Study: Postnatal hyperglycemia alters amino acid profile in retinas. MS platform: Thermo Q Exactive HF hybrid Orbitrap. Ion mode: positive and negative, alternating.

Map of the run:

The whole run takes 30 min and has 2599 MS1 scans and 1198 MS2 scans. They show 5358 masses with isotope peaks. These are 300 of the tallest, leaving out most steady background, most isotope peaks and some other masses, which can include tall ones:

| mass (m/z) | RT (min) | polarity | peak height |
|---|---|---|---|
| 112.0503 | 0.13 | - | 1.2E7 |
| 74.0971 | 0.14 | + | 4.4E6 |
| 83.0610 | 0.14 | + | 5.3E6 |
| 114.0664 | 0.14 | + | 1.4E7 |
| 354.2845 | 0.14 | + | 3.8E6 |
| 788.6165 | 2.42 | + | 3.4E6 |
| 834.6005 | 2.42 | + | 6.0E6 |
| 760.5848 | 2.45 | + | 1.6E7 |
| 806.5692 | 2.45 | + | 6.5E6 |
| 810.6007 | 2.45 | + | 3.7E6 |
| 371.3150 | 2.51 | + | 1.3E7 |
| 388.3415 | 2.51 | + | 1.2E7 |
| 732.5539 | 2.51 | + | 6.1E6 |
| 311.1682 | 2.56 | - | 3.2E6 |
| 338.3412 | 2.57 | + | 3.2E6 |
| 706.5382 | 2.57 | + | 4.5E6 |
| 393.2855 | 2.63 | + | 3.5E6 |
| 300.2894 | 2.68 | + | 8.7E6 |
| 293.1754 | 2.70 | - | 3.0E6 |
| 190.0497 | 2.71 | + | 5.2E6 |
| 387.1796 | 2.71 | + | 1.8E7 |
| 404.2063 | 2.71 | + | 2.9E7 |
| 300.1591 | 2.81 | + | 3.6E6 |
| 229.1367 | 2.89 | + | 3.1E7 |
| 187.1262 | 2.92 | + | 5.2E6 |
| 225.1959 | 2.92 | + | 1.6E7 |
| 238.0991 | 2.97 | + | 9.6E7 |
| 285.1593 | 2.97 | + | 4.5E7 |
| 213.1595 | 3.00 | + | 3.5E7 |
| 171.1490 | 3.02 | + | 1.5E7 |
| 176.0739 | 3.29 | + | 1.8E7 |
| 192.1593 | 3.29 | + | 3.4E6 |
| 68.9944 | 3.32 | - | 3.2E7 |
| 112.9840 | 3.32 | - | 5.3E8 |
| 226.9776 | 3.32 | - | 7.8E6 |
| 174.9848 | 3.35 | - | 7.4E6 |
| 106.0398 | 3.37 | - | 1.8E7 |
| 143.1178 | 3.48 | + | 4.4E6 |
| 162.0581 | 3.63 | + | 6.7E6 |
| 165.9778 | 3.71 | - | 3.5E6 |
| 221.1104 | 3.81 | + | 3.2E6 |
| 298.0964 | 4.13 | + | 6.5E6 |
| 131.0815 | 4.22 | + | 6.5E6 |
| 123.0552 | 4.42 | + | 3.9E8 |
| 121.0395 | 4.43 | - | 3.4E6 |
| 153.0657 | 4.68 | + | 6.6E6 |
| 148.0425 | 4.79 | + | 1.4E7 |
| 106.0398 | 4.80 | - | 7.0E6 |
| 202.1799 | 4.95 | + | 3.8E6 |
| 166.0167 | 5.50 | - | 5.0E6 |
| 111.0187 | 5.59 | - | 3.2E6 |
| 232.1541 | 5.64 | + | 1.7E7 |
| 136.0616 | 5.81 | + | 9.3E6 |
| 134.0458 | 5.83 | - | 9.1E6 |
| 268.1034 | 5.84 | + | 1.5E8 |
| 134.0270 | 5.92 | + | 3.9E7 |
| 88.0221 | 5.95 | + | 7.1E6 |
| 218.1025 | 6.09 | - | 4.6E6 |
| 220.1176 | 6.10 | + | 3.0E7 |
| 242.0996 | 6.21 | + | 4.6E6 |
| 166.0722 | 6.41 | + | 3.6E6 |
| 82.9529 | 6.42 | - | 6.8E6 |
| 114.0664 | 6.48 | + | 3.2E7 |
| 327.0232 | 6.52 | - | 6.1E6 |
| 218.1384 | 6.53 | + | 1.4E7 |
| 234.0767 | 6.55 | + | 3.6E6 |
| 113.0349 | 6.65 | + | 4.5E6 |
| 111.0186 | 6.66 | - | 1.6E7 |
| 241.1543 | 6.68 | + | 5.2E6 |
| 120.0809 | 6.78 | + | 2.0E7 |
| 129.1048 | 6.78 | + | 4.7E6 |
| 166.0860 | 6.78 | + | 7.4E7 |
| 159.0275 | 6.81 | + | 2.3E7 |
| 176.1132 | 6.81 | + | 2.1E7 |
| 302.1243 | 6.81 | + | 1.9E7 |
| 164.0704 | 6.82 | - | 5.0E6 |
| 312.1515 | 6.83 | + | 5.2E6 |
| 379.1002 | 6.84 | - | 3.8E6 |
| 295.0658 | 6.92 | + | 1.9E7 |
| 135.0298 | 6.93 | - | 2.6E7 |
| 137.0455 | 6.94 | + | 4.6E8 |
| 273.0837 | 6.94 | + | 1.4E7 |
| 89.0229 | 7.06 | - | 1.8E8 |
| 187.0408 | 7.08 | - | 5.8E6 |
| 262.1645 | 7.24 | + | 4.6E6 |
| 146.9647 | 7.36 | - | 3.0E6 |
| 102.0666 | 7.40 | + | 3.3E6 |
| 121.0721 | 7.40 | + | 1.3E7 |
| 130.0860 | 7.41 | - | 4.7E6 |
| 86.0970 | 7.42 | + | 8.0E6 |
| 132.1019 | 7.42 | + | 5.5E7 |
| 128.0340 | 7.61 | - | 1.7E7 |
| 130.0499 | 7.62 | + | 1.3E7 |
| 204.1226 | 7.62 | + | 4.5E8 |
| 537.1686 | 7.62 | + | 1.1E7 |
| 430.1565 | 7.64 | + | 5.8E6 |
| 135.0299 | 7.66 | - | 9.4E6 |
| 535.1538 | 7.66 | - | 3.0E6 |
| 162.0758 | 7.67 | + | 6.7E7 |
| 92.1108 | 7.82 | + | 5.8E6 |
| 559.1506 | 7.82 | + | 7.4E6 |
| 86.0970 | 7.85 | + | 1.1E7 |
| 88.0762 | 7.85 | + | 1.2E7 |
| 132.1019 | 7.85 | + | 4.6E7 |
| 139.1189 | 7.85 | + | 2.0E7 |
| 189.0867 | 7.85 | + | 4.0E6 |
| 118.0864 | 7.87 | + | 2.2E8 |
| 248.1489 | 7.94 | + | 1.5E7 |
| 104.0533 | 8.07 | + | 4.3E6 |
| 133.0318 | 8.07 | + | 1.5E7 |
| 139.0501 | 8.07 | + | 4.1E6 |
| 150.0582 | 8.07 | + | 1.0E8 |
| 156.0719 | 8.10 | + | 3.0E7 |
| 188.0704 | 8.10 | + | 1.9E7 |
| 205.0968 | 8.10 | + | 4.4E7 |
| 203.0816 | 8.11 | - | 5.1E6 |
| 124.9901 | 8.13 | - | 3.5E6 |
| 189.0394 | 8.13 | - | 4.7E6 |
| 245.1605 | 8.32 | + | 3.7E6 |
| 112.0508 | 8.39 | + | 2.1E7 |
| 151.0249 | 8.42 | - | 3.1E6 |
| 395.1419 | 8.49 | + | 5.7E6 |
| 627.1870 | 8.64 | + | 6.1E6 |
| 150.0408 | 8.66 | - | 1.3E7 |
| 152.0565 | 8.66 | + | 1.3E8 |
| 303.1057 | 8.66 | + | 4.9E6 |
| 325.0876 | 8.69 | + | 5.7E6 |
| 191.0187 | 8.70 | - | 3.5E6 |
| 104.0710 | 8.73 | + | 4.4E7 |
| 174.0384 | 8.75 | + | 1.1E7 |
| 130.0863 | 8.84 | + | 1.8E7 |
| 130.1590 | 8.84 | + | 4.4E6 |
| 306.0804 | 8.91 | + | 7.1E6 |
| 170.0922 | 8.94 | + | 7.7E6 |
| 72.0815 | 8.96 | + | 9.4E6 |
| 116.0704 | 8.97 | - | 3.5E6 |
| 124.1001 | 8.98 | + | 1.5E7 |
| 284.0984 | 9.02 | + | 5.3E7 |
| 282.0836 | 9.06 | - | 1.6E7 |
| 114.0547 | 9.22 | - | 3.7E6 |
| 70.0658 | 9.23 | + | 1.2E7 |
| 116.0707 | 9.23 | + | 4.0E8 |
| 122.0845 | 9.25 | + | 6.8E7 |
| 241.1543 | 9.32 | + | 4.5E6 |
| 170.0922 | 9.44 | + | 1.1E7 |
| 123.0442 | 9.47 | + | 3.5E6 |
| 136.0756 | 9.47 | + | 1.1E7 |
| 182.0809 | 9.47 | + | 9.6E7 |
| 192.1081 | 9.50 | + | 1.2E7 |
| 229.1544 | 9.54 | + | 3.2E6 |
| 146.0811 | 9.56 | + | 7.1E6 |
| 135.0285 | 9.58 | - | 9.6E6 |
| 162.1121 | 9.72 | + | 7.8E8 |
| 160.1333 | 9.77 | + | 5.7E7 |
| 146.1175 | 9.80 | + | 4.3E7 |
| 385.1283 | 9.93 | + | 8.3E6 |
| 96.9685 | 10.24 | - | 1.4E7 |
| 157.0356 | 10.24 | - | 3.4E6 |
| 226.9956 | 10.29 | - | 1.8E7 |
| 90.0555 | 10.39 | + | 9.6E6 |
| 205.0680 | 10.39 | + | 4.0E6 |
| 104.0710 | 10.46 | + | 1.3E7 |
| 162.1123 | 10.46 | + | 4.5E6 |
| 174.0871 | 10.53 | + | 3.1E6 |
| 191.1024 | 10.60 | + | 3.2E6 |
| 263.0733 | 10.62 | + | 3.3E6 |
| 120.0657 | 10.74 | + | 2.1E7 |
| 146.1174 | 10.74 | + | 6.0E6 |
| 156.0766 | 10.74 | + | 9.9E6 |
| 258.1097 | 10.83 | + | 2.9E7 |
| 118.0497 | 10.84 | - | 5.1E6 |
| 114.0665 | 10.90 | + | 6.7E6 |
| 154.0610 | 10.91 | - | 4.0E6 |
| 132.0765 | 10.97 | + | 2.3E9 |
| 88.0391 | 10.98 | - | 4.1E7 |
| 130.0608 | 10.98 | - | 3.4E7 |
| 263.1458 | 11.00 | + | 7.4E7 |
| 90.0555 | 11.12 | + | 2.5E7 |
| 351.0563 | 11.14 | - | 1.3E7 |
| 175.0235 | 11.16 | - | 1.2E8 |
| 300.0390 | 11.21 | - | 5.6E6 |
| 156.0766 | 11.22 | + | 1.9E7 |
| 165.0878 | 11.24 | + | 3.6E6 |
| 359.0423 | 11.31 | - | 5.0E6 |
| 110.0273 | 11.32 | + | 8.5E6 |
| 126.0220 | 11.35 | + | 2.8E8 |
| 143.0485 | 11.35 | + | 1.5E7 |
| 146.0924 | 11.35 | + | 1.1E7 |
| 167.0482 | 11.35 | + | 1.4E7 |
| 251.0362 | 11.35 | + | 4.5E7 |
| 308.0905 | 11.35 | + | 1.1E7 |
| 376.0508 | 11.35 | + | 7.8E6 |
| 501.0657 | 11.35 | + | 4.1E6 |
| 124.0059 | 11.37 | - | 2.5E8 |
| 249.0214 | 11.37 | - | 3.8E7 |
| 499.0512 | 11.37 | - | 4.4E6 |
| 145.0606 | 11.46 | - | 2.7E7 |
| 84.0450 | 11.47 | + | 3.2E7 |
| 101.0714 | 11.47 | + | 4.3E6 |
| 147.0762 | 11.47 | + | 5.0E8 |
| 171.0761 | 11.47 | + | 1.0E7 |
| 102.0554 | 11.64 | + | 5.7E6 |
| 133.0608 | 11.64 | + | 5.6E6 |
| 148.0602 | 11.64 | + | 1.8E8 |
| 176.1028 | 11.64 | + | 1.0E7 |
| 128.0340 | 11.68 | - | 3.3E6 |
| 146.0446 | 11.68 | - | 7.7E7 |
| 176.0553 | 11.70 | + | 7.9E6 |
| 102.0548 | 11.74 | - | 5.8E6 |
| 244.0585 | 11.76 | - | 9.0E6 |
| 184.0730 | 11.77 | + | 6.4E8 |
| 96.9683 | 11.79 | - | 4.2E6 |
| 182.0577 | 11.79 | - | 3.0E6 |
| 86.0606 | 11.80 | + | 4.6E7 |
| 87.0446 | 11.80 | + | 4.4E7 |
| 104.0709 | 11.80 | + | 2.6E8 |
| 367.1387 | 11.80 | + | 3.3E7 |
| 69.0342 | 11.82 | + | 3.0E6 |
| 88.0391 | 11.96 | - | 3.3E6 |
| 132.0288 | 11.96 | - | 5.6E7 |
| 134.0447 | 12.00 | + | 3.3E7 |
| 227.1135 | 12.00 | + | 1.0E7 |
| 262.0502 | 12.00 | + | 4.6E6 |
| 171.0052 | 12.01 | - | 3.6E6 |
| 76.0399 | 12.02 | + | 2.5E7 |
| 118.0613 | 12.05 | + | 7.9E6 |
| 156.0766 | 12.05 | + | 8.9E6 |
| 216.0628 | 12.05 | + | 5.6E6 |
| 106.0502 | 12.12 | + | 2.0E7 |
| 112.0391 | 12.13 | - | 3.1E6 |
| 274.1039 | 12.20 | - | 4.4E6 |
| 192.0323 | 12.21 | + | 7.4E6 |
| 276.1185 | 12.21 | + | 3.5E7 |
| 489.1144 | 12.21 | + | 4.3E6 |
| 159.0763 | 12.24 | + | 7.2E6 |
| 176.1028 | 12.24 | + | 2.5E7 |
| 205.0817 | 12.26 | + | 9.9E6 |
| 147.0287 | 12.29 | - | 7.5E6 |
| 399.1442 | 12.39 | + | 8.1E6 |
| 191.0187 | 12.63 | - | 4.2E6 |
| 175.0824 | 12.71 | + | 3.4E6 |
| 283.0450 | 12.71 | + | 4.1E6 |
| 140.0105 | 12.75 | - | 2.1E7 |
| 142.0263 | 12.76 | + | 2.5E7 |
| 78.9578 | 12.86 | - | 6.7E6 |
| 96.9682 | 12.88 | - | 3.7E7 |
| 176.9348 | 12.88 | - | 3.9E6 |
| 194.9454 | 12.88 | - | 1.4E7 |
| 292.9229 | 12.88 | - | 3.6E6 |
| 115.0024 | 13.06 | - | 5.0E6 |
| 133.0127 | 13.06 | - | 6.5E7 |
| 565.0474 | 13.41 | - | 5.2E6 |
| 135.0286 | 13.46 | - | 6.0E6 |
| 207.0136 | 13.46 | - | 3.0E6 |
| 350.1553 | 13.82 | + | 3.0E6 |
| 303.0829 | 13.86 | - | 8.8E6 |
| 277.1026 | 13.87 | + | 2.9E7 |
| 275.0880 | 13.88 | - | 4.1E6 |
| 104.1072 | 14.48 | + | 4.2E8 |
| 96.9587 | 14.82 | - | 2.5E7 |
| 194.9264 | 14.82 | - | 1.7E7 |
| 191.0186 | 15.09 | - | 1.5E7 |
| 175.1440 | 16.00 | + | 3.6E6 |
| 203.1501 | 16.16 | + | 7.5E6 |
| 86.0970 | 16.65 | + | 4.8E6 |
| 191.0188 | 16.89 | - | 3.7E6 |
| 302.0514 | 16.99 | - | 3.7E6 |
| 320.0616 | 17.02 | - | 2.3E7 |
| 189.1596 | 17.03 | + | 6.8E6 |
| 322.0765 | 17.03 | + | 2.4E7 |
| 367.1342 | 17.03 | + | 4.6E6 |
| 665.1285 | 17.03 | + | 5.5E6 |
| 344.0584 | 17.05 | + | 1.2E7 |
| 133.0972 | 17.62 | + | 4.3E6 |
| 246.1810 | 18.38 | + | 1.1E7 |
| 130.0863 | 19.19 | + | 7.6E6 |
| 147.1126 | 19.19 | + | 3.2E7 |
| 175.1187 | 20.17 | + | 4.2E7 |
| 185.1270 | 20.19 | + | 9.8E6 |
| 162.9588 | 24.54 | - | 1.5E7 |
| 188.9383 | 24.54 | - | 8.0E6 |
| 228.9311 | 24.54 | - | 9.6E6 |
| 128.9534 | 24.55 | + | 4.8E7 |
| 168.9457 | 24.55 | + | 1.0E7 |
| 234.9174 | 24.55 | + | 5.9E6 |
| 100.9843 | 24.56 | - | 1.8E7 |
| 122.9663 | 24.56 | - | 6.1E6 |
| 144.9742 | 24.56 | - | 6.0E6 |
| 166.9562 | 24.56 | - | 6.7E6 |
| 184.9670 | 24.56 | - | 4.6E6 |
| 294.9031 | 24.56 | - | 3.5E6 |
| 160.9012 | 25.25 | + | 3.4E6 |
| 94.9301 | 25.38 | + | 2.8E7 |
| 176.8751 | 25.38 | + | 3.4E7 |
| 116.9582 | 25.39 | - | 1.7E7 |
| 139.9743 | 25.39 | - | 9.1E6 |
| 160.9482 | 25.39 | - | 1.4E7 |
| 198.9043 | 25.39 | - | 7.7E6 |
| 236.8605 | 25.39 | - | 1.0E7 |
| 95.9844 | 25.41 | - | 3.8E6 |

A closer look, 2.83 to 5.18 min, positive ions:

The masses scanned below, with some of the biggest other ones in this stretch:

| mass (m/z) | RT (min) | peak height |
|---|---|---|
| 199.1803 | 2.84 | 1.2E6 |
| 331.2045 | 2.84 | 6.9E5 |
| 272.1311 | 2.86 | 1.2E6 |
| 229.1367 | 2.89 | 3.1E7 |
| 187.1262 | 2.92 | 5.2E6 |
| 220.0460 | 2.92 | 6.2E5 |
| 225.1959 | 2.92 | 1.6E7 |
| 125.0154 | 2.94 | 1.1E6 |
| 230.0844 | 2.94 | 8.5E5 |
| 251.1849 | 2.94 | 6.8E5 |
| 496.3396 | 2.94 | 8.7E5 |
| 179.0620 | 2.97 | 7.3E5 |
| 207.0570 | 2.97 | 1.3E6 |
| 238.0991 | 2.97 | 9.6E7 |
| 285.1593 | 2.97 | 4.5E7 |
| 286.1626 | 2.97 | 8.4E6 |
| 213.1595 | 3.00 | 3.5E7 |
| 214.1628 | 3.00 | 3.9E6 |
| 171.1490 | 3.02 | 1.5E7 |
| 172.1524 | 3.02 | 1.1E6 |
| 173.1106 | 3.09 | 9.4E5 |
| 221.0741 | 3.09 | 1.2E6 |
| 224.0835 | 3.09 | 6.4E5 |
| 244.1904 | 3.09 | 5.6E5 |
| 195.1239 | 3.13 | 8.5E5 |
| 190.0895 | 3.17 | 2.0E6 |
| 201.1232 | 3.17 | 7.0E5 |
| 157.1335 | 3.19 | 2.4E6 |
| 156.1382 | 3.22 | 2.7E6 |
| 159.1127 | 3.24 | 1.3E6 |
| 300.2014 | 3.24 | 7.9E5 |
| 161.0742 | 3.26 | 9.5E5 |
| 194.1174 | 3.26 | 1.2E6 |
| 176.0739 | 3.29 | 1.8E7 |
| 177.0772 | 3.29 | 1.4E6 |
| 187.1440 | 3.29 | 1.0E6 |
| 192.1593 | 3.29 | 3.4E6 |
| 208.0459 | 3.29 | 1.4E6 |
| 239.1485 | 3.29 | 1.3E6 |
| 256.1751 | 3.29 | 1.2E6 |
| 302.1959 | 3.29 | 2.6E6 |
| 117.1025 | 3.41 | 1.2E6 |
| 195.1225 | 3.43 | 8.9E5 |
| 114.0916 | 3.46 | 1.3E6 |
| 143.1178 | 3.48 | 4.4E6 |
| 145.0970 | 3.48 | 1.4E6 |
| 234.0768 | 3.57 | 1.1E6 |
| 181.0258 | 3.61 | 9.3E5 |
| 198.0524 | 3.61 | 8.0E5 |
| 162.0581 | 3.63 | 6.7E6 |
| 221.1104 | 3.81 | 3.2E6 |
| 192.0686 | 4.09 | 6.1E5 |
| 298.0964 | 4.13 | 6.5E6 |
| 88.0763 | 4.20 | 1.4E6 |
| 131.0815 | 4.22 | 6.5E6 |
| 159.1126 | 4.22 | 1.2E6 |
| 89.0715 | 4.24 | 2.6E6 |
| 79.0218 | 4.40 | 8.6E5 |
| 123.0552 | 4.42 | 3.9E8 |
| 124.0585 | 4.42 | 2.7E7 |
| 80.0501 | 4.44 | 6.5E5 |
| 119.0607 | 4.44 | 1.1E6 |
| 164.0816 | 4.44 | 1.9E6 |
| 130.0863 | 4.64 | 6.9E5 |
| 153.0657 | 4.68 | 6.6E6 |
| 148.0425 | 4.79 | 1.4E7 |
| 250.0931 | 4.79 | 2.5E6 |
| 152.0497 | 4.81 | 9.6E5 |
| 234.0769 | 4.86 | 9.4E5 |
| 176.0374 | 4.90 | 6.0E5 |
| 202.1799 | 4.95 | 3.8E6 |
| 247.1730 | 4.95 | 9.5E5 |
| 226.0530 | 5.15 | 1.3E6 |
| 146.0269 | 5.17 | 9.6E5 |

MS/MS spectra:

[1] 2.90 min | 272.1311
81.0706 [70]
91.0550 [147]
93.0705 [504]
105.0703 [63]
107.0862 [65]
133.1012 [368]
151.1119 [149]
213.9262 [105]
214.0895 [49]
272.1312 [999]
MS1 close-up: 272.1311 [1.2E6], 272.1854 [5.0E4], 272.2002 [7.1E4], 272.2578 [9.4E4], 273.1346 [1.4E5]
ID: Ion formula probably C13H22NO3S+.
Peaks:
m/z 81.0706 C6H9+
m/z 91.0550 C7H7+
m/z 93.0705 C7H9+
m/z 105.0703 C8H9+
m/z 107.0862 C8H11+
m/z 133.1012 C10H13+
m/z 151.1119 C10H15O+
m/z 214.0895 C10H16NO2S+
m/z 272.1312 C13H22NO3S+ precursor

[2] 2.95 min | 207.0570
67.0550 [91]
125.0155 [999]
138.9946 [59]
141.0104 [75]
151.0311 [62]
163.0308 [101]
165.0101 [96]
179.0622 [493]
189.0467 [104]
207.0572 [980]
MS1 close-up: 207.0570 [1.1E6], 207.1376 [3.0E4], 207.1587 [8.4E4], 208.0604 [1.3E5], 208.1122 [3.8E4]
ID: Composition C12H12ClO+; not identified further.
Peaks:
m/z 67.0550 C5H7+
m/z 125.0155 C7H6Cl+
m/z 138.9946 C7H4ClO+
m/z 141.0104 C7H6ClO+
m/z 151.0311 C9H8Cl+
m/z 163.0308 C10H8Cl+
m/z 165.0101 C9H6ClO+
m/z 179.0622 C11H12Cl+
m/z 189.0467 C12H10Cl+
m/z 207.0572 C12H12ClO+ precursor

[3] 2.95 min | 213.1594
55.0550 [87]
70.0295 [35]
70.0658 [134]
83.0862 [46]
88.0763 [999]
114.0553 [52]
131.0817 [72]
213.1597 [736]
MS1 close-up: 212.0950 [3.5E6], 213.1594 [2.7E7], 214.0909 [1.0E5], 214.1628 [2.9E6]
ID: Composition C11H21N2O2+; not identified further.
Peaks:
m/z 55.0550 C4H7+
m/z 70.0658 C4H8N+
m/z 83.0862 C6H11+
m/z 88.0763 C4H10NO+
m/z 114.0553 C5H8NO2+
m/z 131.0817 C5H11N2O2+
m/z 213.1597 C11H21N2O2+ precursor

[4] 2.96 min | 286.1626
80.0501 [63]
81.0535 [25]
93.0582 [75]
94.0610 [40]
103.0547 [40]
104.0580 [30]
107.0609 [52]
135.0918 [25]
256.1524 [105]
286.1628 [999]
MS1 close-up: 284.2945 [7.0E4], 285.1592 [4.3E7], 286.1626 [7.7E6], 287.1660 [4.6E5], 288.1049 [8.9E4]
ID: Composition C17H21N2O2+; not identified further. What was isolated is the M+1 isotope of that ion.

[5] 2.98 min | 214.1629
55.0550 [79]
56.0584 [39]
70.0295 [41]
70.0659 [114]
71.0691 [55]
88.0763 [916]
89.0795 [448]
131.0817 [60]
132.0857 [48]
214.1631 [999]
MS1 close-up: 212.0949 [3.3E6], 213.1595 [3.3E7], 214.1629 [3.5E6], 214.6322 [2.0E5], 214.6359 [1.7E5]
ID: C11H21N2O2+; most likely C11H20N2O2 as [M+H]+. No structure assigned. Likely class: Oxazinanes. What was isolated is the M+1 isotope of that ion.

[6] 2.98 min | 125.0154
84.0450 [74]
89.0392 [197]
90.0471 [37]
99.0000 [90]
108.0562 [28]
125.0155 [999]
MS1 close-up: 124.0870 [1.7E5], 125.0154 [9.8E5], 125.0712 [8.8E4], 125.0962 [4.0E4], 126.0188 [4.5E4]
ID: Comes out with scan 2, whose fragments include this mass, so it may be a piece broken off in the ion source. From this scan alone: Ion formula probably C7H6Cl+.
Peaks:
m/z 89.0392 C7H5+
m/z 90.0471 C7H6+•
m/z 99.0000 C5H4Cl+
m/z 125.0155 C7H6Cl+ precursor

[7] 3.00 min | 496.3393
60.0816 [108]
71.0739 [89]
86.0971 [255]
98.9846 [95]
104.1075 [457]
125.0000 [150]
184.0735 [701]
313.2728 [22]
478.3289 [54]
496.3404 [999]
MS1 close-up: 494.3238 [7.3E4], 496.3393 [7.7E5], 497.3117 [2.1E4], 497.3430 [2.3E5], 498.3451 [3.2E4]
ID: [M+H]+ of LPC 16:0, C24H50NO7P (rule-based lipid annotation).
Peaks:
m/z 60.0816 C3H10N+
m/z 86.0971 C5H12N+
m/z 98.9846 H4O4P+
m/z 104.1075 C5H14NO+
m/z 125.0000 C2H6O4P+
m/z 184.0735 C5H15NO4P+
m/z 478.3289 C24H49NO6P+
m/z 496.3404 C24H51NO7P+ precursor

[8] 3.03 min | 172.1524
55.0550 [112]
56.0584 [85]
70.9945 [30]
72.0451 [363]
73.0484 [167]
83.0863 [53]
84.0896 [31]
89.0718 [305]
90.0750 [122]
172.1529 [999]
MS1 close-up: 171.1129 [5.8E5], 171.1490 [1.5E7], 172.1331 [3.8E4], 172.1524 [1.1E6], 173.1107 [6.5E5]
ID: C9H19N2O+; most likely C9H18N2O as [M+H]+. No structure assigned. What was isolated is the M+1 isotope of that ion.

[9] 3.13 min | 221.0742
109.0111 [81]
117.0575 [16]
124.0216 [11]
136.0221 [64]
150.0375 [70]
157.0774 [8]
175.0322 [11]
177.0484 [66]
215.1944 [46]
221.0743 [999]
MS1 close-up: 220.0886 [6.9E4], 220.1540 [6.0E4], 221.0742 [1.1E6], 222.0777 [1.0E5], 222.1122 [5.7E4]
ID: Formula C11H12N2OS, ion [M+H]+. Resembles 2-(4-Morpholinyl)benzothiazole (c1ccc2sc(N3CCOCC3)nc2c1) but not peak for peak; possibly an isomer.
Peaks:
m/z 109.0111 C6H5S+
m/z 117.0575 C8H7N+•
m/z 124.0216 C6H6NS+
m/z 136.0221 C7H6NS+
m/z 150.0375 C8H8NS+
m/z 175.0322 C9H7N2S+
m/z 177.0484 C9H9N2S+
m/z 221.0743 C11H13N2OS+ precursor

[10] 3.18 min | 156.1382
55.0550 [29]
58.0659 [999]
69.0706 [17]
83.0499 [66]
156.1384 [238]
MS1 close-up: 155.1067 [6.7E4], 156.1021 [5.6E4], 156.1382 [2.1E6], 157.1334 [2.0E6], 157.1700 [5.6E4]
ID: Likely Triacetonamine, CC1(C)CC(=O)CC(C)(C)N1 (C9H17NO, [M+H]+).
Peaks:
m/z 58.0659 C3H8N+
m/z 83.0499 C5H7O+
m/z 156.1384 C9H18NO+ precursor
Chance of each structure for C9H17NO [M+H]+:
Triacetonamine, CC1(C)CC(=O)CC(C)(C)N1, p=0.86
other, p=0.14

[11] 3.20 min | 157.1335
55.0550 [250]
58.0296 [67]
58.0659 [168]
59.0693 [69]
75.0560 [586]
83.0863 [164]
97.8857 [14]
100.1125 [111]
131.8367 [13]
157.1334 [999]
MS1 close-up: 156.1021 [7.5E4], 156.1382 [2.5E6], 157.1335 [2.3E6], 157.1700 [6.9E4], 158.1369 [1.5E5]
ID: C8H17N2O+; most likely C8H16N2O as [M+H]+. No structure assigned.
Peaks:
m/z 55.0550 C4H7+
m/z 58.0296 C2H4NO+
m/z 58.0659 C3H8N+
m/z 75.0560 C2H7N2O+
m/z 83.0863 C6H11+
m/z 100.1125 C6H14N+
m/z 157.1334 C8H17N2O+ precursor
Chance of each structure for C8H16N2O [M+H]+:
1-cyclohexyl-3-methylurea, CNC(=O)NC1CCCCC1, p=0.36
other, p=0.64

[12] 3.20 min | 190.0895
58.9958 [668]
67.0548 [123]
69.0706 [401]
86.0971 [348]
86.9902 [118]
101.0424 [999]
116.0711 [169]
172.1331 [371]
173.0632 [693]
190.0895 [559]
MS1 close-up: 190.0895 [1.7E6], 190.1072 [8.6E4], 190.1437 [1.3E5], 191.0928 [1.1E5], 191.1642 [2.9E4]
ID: C8H16NO2S+; most likely C8H15NO2S as [M+H]+. No structure assigned. Likely class: Carboxylic acids and derivatives.
Peaks:
m/z 58.9958 C2H3S+
m/z 67.0548 C5H7+
m/z 69.0706 C5H9+
m/z 86.0971 C5H12N+
m/z 86.9902 C3H3OS+
m/z 101.0424 C5H9S+
m/z 116.0711 C5H10NO2+
m/z 173.0632 C8H13O2S+
m/z 190.0895 C8H16NO2S+ precursor

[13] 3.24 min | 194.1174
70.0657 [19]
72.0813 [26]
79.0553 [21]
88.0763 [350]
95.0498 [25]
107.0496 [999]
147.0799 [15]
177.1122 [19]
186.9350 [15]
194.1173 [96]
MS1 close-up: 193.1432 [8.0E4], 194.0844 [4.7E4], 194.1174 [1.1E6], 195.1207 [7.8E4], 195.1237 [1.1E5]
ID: Composition C11H16NO2+; not identified further.
Peaks:
m/z 88.0763 C4H10NO+
m/z 107.0496 C7H7O+
m/z 194.1173 C11H16NO2+ precursor

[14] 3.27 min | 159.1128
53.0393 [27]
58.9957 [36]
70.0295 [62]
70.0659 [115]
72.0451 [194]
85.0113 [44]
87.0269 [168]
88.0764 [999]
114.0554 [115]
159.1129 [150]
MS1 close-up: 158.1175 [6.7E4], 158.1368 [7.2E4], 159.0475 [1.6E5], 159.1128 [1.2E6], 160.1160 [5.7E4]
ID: C7H15N2O2+; most likely C7H14N2O2 as [M+H]+. No structure assigned.
Peaks:
m/z 70.0295 C3H4NO+
m/z 70.0659 C4H8N+
m/z 72.0451 C3H6NO+
m/z 88.0764 C4H10NO+
m/z 114.0554 C5H8NO2+
m/z 159.1129 C7H15N2O2+ precursor
Chance of each structure for C7H14N2O2 [M+H]+:
N-ethylmorpholine-4-carboxamide, CCNC(=O)N1CCOCC1, p=0.35
other, p=0.65

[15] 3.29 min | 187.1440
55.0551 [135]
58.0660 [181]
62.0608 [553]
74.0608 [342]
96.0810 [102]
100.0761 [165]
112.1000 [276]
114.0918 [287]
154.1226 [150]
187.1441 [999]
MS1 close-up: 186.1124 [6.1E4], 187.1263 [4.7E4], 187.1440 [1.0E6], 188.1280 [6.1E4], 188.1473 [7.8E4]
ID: Ion formula probably C9H19N2O2+.
Peaks:
m/z 55.0551 C4H7+
m/z 58.0660 C3H8N+
m/z 62.0608 C2H8NO+
m/z 74.0608 C3H8NO+
m/z 96.0810 C6H10N+
m/z 100.0761 C5H10NO+
m/z 114.0918 C6H12NO+
m/z 187.1441 C9H19N2O2+ precursor

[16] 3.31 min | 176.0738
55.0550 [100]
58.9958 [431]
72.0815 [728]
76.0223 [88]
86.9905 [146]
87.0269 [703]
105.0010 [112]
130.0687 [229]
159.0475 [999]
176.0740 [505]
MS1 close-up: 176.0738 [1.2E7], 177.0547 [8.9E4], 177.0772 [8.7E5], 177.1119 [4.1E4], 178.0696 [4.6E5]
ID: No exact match. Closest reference: S-allyl-L-cysteine, C=CCSCC(N)C(=O)O ([M+H]+ 162.0583), shifted by +14.0157 (+CH2). So [M+H]+ of C7H13NO2S. Treat the relationship as a lead only.
Peaks:
m/z 55.0550 C4H7+
m/z 58.9958 C2H3S+
m/z 86.9905 C3H3OS+
m/z 87.0269 C4H7S+
m/z 130.0687 C6H12NS+
m/z 159.0475 C7H11O2S+
m/z 176.0740 C7H14NO2S+ precursor

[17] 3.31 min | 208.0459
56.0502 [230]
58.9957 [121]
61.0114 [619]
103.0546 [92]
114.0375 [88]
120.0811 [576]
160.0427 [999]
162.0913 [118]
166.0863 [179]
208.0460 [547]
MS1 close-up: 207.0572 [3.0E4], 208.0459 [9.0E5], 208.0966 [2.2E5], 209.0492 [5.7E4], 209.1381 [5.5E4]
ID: Ion formula probably C7H14NO2S2+.
Peaks:
m/z 56.0502 C3H6N+
m/z 58.9957 C2H3S+
m/z 61.0114 C2H5S+
m/z 114.0375 C5H8NS+
m/z 160.0427 C6H10NO2S+
m/z 208.0460 C7H14NO2S2+ precursor
Chance of each structure:
CSCCC1NC(C(=O)O)CS1 as [M+H]+, p=0.23
CSCCC(O)NC(CS)C(=O)O as [M+H-H2O]+ (in silico), p=0.05
other, p=0.72

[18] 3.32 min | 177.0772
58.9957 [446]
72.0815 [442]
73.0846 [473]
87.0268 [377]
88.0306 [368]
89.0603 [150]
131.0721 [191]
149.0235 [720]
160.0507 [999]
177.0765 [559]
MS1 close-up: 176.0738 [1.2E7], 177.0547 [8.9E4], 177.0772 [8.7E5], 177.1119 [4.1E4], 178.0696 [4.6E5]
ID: Composition C7H14NO2S+; not identified further. What was isolated is the M+1 isotope of that ion.

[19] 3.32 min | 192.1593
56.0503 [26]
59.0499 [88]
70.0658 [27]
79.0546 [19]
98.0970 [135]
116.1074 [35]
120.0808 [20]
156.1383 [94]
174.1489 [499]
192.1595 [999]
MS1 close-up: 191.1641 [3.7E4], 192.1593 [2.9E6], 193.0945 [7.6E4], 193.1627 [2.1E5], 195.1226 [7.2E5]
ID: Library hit: Triisopropanolamine; C9H21NO3; [M+H]+; CC(O)CN(CC(C)O)CC(C)O.
Peaks:
m/z 59.0499 C3H7O+
m/z 98.0970 C6H12N+
m/z 116.1074 C6H14NO+
m/z 156.1383 C9H18NO+
m/z 174.1489 C9H20NO2+
m/z 192.1595 C9H22NO3+ precursor

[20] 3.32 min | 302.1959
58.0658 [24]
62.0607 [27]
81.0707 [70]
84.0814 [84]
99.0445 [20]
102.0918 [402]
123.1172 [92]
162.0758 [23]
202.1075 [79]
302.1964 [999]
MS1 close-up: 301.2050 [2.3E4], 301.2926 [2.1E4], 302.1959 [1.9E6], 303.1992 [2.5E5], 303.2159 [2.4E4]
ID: Tentatively CC1(C)CC(OC(=O)CCC(=O)O)CC(C)(C)N1CCO or a related isomer (C15H27NO5, [M+H]+).
Peaks:
m/z 58.0658 C3H8N+
m/z 62.0607 C2H8NO+
m/z 81.0707 C6H9+
m/z 84.0814 C5H10N+
m/z 99.0445 C5H7O2+
m/z 102.0918 C5H12NO+
m/z 123.1172 C9H15+
m/z 162.0758 C6H12NO4+
m/z 202.1075 C9H16NO4+
m/z 302.1964 C15H28NO5+ precursor

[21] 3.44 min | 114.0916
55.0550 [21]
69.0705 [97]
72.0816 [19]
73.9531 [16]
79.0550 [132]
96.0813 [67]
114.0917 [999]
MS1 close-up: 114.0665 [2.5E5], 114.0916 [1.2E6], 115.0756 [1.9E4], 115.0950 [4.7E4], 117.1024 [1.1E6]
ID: Likely Caprolactam, OC1=NCCCCC1 (C6H11NO, [M+H]+).
Peaks:
m/z 55.0550 C4H7+
m/z 69.0705 C5H9+
m/z 72.0816 C4H10N+
m/z 79.0550 C6H7+
m/z 96.0813 C6H10N+
m/z 114.0917 C6H12NO+ precursor
Chance of each structure for C6H11NO [M+H]+:
Caprolactam, OC1=NCCCCC1, p=0.70
Cyclohexanone oxime, ON=C1CCCCC1, p=0.07
other, p=0.23

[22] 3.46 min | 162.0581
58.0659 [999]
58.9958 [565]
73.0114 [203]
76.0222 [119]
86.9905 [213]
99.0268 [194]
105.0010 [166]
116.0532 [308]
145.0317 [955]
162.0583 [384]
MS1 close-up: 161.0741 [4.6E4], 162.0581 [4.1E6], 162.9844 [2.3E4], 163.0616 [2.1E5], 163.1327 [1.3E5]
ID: Composition C6H12NO2S+; not identified further.
Peaks:
m/z 58.0659 C3H8N+
m/z 58.9958 C2H3S+
m/z 73.0114 C3H5S+
m/z 76.0222 C2H6NS+
m/z 86.9905 C3H3OS+
m/z 99.0268 C5H7S+
m/z 105.0010 C3H5O2S+
m/z 116.0532 C5H10NS+
m/z 145.0317 C6H9O2S+
m/z 162.0583 C6H12NO2S+ precursor

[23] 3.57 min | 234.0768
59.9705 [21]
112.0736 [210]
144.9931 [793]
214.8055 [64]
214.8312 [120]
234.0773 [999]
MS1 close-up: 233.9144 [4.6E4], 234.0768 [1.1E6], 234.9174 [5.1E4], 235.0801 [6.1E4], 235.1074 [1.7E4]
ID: Ion formula probably C7H17NNaO4S+. Likely class: Organic sulfonic acids and derivatives.
Peaks:
m/z 112.0736 C4H11NNaO+
m/z 144.9931 C3H6NaO3S+
m/z 234.0773 C7H17NNaO4S+ precursor
Chance of each structure for C7H17NO4S [M+Na]+:
C[N+](C)(CCO)CCCS(=O)(=O)[O-], p=0.16
other, p=0.84

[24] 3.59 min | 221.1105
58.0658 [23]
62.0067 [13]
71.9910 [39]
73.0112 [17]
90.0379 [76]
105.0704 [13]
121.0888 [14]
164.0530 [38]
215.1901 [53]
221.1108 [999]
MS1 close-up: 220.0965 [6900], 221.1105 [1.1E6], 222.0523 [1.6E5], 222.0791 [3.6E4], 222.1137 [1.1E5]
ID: Neutral formula C12H16N2S ([M+H]+); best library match Xylazine, SMILES Cc1cccc(C)c1NC1=NCCCS1.
Peaks:
m/z 58.0658 C3H8N+
m/z 62.0067 CH4NS+
m/z 71.9910 C2H2NS+
m/z 73.0112 C3H5S+
m/z 90.0379 C3H8NS+
m/z 105.0704 C8H9+ (*c1c(C)cccc1C)
m/z 121.0888 C8H11N+•
m/z 164.0530 C9H10NS+
m/z 221.1108 C12H17N2S+ precursor

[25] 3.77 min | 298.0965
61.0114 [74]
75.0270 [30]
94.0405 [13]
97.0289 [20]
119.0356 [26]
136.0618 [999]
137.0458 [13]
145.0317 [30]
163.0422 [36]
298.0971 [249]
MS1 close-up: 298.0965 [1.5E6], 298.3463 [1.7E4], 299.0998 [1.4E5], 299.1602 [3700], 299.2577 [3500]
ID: 5'-methylthioadenosine, C11H15N5O3S, [M+H]+, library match (level 2). SMILES n1cnc2c(ncn2C2OC(CSC)C(O)C2O)c1N.
Peaks:
m/z 61.0114 C2H5S+
m/z 75.0270 C3H7S+
m/z 97.0289 C5H5O2+
m/z 136.0618 C5H6N5+ protonated adenine
m/z 145.0317 C6H9O2S+
m/z 163.0422 C6H11O3S+ (*C1OC(CSC)C(O)C1O)
m/z 298.0971 C11H16N5O3S+ precursor

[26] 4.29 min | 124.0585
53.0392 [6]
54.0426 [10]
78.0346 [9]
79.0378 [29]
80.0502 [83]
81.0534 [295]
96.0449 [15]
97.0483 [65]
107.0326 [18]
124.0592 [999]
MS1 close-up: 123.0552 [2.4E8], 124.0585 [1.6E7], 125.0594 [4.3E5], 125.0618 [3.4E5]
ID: Neutral losses: HCN to 97.0483, HNCO to 81.0534.

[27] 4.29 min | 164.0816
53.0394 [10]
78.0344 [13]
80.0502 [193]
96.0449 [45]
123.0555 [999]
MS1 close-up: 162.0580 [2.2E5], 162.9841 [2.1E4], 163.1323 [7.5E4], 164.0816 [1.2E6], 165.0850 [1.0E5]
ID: Composition C8H10N3O+; not identified further. Likely class: Pyridines and derivatives.
Peaks:
m/z 80.0502 C5H6N+
m/z 96.0449 C5H6NO+
m/z 123.0555 C6H7N2O+

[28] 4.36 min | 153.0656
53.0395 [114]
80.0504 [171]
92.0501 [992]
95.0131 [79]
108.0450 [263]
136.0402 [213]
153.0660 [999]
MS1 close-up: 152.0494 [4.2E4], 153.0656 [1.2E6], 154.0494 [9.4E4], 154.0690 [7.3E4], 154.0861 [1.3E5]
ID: Level 2: C7H8N2O2 | [M+H]+ | Cn1ccc(=O)c(C(=N)O)c1 Isomers are not excluded.
Peaks:
m/z 53.0395 C4H5+
m/z 80.0504 C5H6N+
m/z 92.0501 C6H6N+
m/z 95.0131 C5H3O2+
m/z 108.0450 C6H6NO+
m/z 136.0402 C7H6NO2+
m/z 153.0660 C7H9N2O2+ precursor

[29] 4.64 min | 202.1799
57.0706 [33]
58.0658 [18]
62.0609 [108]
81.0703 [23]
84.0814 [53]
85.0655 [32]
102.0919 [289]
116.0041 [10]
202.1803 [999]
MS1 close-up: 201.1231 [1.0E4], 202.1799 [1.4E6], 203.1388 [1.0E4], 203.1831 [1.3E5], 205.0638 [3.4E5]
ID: Putatively 4-Hydroxy-1-(2-hydroxyethyl)-2,2,6,6-tetramethylpiperidine (C11H23NO2, [M+H]+): CC1(C)CC(O)CC(C)(C)N1CCO No standard was run, so an isomer is possible.
Peaks:
m/z 57.0706 C4H9+
m/z 58.0658 C3H8N+
m/z 62.0609 C2H8NO+
m/z 81.0703 C6H9+
m/z 84.0814 C5H10N+ tetrahydropyridinium (piperidine type)
m/z 85.0655 C5H9O+
m/z 102.0919 C5H12NO+
m/z 202.1803 C11H24NO2+ precursor

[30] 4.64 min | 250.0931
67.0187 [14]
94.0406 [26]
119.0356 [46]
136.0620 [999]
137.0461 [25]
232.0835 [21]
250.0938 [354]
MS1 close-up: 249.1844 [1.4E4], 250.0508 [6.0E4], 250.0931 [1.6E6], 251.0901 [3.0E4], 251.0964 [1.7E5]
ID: C10H12N5O3+; most likely C10H11N5O3 as [M+H]+. No structure assigned.
Peaks:
m/z 119.0356 C5H3N4+
m/z 136.0620 C5H6N5+
m/z 250.0938 C10H12N5O3+ precursor
Chance of each structure for C10H11N5O3 [M+H]+:
Nc1ncnc2c1ncn2C1OC(CO)C=C1O, p=0.10
Nc1ncnc2c1ncn2C1C=C(O)C(CO)O1 (in silico), p=0.06
Nc1ncnc2c1ncn2C1OC(CO)C2OC21, p=0.03
other, p=0.81

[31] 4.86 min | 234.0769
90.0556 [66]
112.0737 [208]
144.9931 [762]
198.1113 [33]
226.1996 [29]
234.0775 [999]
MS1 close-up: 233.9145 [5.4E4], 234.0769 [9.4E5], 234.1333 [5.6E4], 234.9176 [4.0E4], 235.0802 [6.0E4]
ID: [M+Na]+ of C7H17NO4S; best candidate, uncertain: C[N+](C)(CCO)CCCS(=O)(=O)[O-].
Peaks:
m/z 90.0556 C3H8NO2+
m/z 112.0737 C4H11NNaO+
m/z 144.9931 C3H6NaO3S+
m/z 234.0775 C7H17NNaO4S+ precursor
Chance of each structure for C7H17NO4S [M+Na]+:
C[N+](C)(CCO)CCCS(=O)(=O)[O-], p=0.54
other, p=0.46

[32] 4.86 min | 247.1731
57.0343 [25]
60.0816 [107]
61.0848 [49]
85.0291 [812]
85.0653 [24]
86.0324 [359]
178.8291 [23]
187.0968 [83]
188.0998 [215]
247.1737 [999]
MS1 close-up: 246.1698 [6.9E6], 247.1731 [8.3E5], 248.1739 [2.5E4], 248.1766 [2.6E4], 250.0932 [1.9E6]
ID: Neutral losses: C3H9N to 188.0998.

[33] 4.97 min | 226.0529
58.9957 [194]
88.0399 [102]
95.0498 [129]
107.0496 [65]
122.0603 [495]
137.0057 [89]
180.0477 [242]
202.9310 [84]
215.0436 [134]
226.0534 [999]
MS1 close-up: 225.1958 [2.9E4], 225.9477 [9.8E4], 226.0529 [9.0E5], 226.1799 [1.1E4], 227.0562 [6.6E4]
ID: C10H12NO3S+; most likely C10H11NO3S as [M+H]+. No structure assigned.
Peaks:
m/z 58.9957 C2H3S+
m/z 88.0399 C3H6NO2+
m/z 95.0498 C6H7O+
m/z 107.0496 C7H7O+
m/z 122.0603 C7H8NO+
m/z 137.0057 C7H5OS+
m/z 180.0477 C9H10NOS+
m/z 226.0534 C10H12NO3S+ precursor
Chance of each structure for C10H11NO3S [M+H]+:
2-(2-hydroxyphenyl)-1,3-thiazolidine-4-carboxylic acid, O=C(O)C1CSC(c2ccccc2O)N1, p=0.23
2-(4-hydroxyphenyl)-1,3-thiazolidine-4-carboxylic acid, O=C(O)C1CSC(c2ccc(O)cc2)N1, p=0.20
2-(3-hydroxyphenyl)-1,3-thiazolidine-4-carboxylic acid, O=C(O)C1CSC(c2cccc(O)c2)N1, p=0.05
other, p=0.52

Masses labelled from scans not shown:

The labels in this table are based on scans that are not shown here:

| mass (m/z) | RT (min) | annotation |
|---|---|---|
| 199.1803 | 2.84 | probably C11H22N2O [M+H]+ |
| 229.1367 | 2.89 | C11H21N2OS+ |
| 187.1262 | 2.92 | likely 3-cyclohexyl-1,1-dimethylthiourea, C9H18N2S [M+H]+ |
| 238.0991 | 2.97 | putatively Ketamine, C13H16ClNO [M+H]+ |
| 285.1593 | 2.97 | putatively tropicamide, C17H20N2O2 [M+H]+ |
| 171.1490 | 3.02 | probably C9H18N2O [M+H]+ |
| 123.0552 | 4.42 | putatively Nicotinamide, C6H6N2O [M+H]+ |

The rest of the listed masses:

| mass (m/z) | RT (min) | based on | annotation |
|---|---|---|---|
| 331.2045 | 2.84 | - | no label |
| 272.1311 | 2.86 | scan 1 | tentatively C13H22NO3S+ |
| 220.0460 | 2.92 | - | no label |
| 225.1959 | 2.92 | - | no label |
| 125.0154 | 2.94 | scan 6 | tentatively C7H6Cl+ |
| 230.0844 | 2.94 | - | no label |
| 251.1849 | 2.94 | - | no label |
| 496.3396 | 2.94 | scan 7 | LPC 16:0, C24H50NO7P [M+H]+ |
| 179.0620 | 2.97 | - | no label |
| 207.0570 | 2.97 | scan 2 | C12H12ClO+ |
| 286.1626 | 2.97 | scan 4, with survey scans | probably an isotope peak of 285.1593 |
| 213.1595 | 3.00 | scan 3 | C11H21N2O2+ |
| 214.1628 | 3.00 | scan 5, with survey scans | probably an isotope peak of 213.1595 |
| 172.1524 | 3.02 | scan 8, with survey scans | probably an isotope peak of 171.1490 |
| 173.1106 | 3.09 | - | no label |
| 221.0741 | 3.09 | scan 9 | tentatively 2-(4-Morpholinyl)benzothiazole or an isomer, C11H12N2OS [M+H]+, usually a lab contaminant |
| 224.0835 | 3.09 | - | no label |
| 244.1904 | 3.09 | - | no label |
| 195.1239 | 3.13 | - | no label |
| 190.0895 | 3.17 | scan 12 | probably C8H15NO2S [M+H]+ |
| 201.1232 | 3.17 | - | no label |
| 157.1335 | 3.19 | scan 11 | probably C8H16N2O [M+H]+ |
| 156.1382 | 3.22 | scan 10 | likely Triacetonamine, C9H17NO [M+H]+, usually a lab contaminant |
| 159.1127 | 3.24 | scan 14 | probably C7H14N2O2 [M+H]+ |
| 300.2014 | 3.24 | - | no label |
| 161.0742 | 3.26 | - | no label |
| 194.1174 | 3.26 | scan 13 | C11H16NO2+ |
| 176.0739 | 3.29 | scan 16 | probably C7H13NO2S [M+H]+ |
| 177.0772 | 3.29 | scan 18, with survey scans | probably an isotope peak of 176.0739 |
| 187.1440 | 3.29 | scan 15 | tentatively C9H19N2O2+ |
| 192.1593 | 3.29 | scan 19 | putatively Triisopropanolamine, C9H21NO3 [M+H]+, usually a lab contaminant |
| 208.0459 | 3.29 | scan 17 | tentatively C7H14NO2S2+ |
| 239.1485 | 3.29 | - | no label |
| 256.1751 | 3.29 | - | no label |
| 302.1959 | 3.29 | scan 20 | tentatively CC1(C)CC(OC(=O)CCC(=O)O)CC(C)(C)N1CCO or an isomer, C15H27NO5 [M+H]+, usually a lab contaminant |
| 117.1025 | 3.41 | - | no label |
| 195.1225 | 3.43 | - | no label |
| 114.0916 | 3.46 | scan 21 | likely Caprolactam, C6H11NO [M+H]+, usually a lab contaminant |
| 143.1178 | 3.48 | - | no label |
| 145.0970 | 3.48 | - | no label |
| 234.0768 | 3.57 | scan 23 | tentatively C7H17NNaO4S+ |
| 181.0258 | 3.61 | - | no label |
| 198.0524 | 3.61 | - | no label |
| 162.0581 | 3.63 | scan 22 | C6H12NO2S+ |
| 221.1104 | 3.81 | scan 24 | putatively Xylazine, C12H16N2S [M+H]+ |
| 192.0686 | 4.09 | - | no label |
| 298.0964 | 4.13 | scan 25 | putatively 5'-methylthioadenosine, C11H15N5O3S [M+H]+ |
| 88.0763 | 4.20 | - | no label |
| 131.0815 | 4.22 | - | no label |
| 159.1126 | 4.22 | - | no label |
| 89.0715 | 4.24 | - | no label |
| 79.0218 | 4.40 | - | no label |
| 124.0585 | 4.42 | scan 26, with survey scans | probably an isotope peak of 123.0552 |
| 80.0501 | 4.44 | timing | probably an in-source fragment of the molecule that gives 164.0816 (C8H10N3O+) |
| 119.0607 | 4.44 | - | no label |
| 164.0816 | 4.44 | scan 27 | C8H10N3O+ |
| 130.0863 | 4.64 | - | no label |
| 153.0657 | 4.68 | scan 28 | putatively Cn1ccc(=O)c(C(=N)O)c1, C7H8N2O2 [M+H]+ |
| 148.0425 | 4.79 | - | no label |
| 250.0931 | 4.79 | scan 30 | probably C10H11N5O3 [M+H]+ |
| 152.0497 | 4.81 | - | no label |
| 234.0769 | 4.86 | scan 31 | tentatively C[N+](C)(CCO)CCCS(=O)(=O)[O-], C7H17NO4S [M+Na]+, usually a lab contaminant |
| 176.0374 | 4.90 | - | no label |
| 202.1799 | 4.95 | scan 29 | putatively 4-Hydroxy-1-(2-hydroxyethyl)-2,2,6,6-tetramethylpiperidine, C11H23NO2 [M+H]+, usually a lab contaminant |
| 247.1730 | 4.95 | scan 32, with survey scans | probably an isotope peak of 246.1697 |
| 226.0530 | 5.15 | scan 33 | probably C10H11NO3S [M+H]+ |
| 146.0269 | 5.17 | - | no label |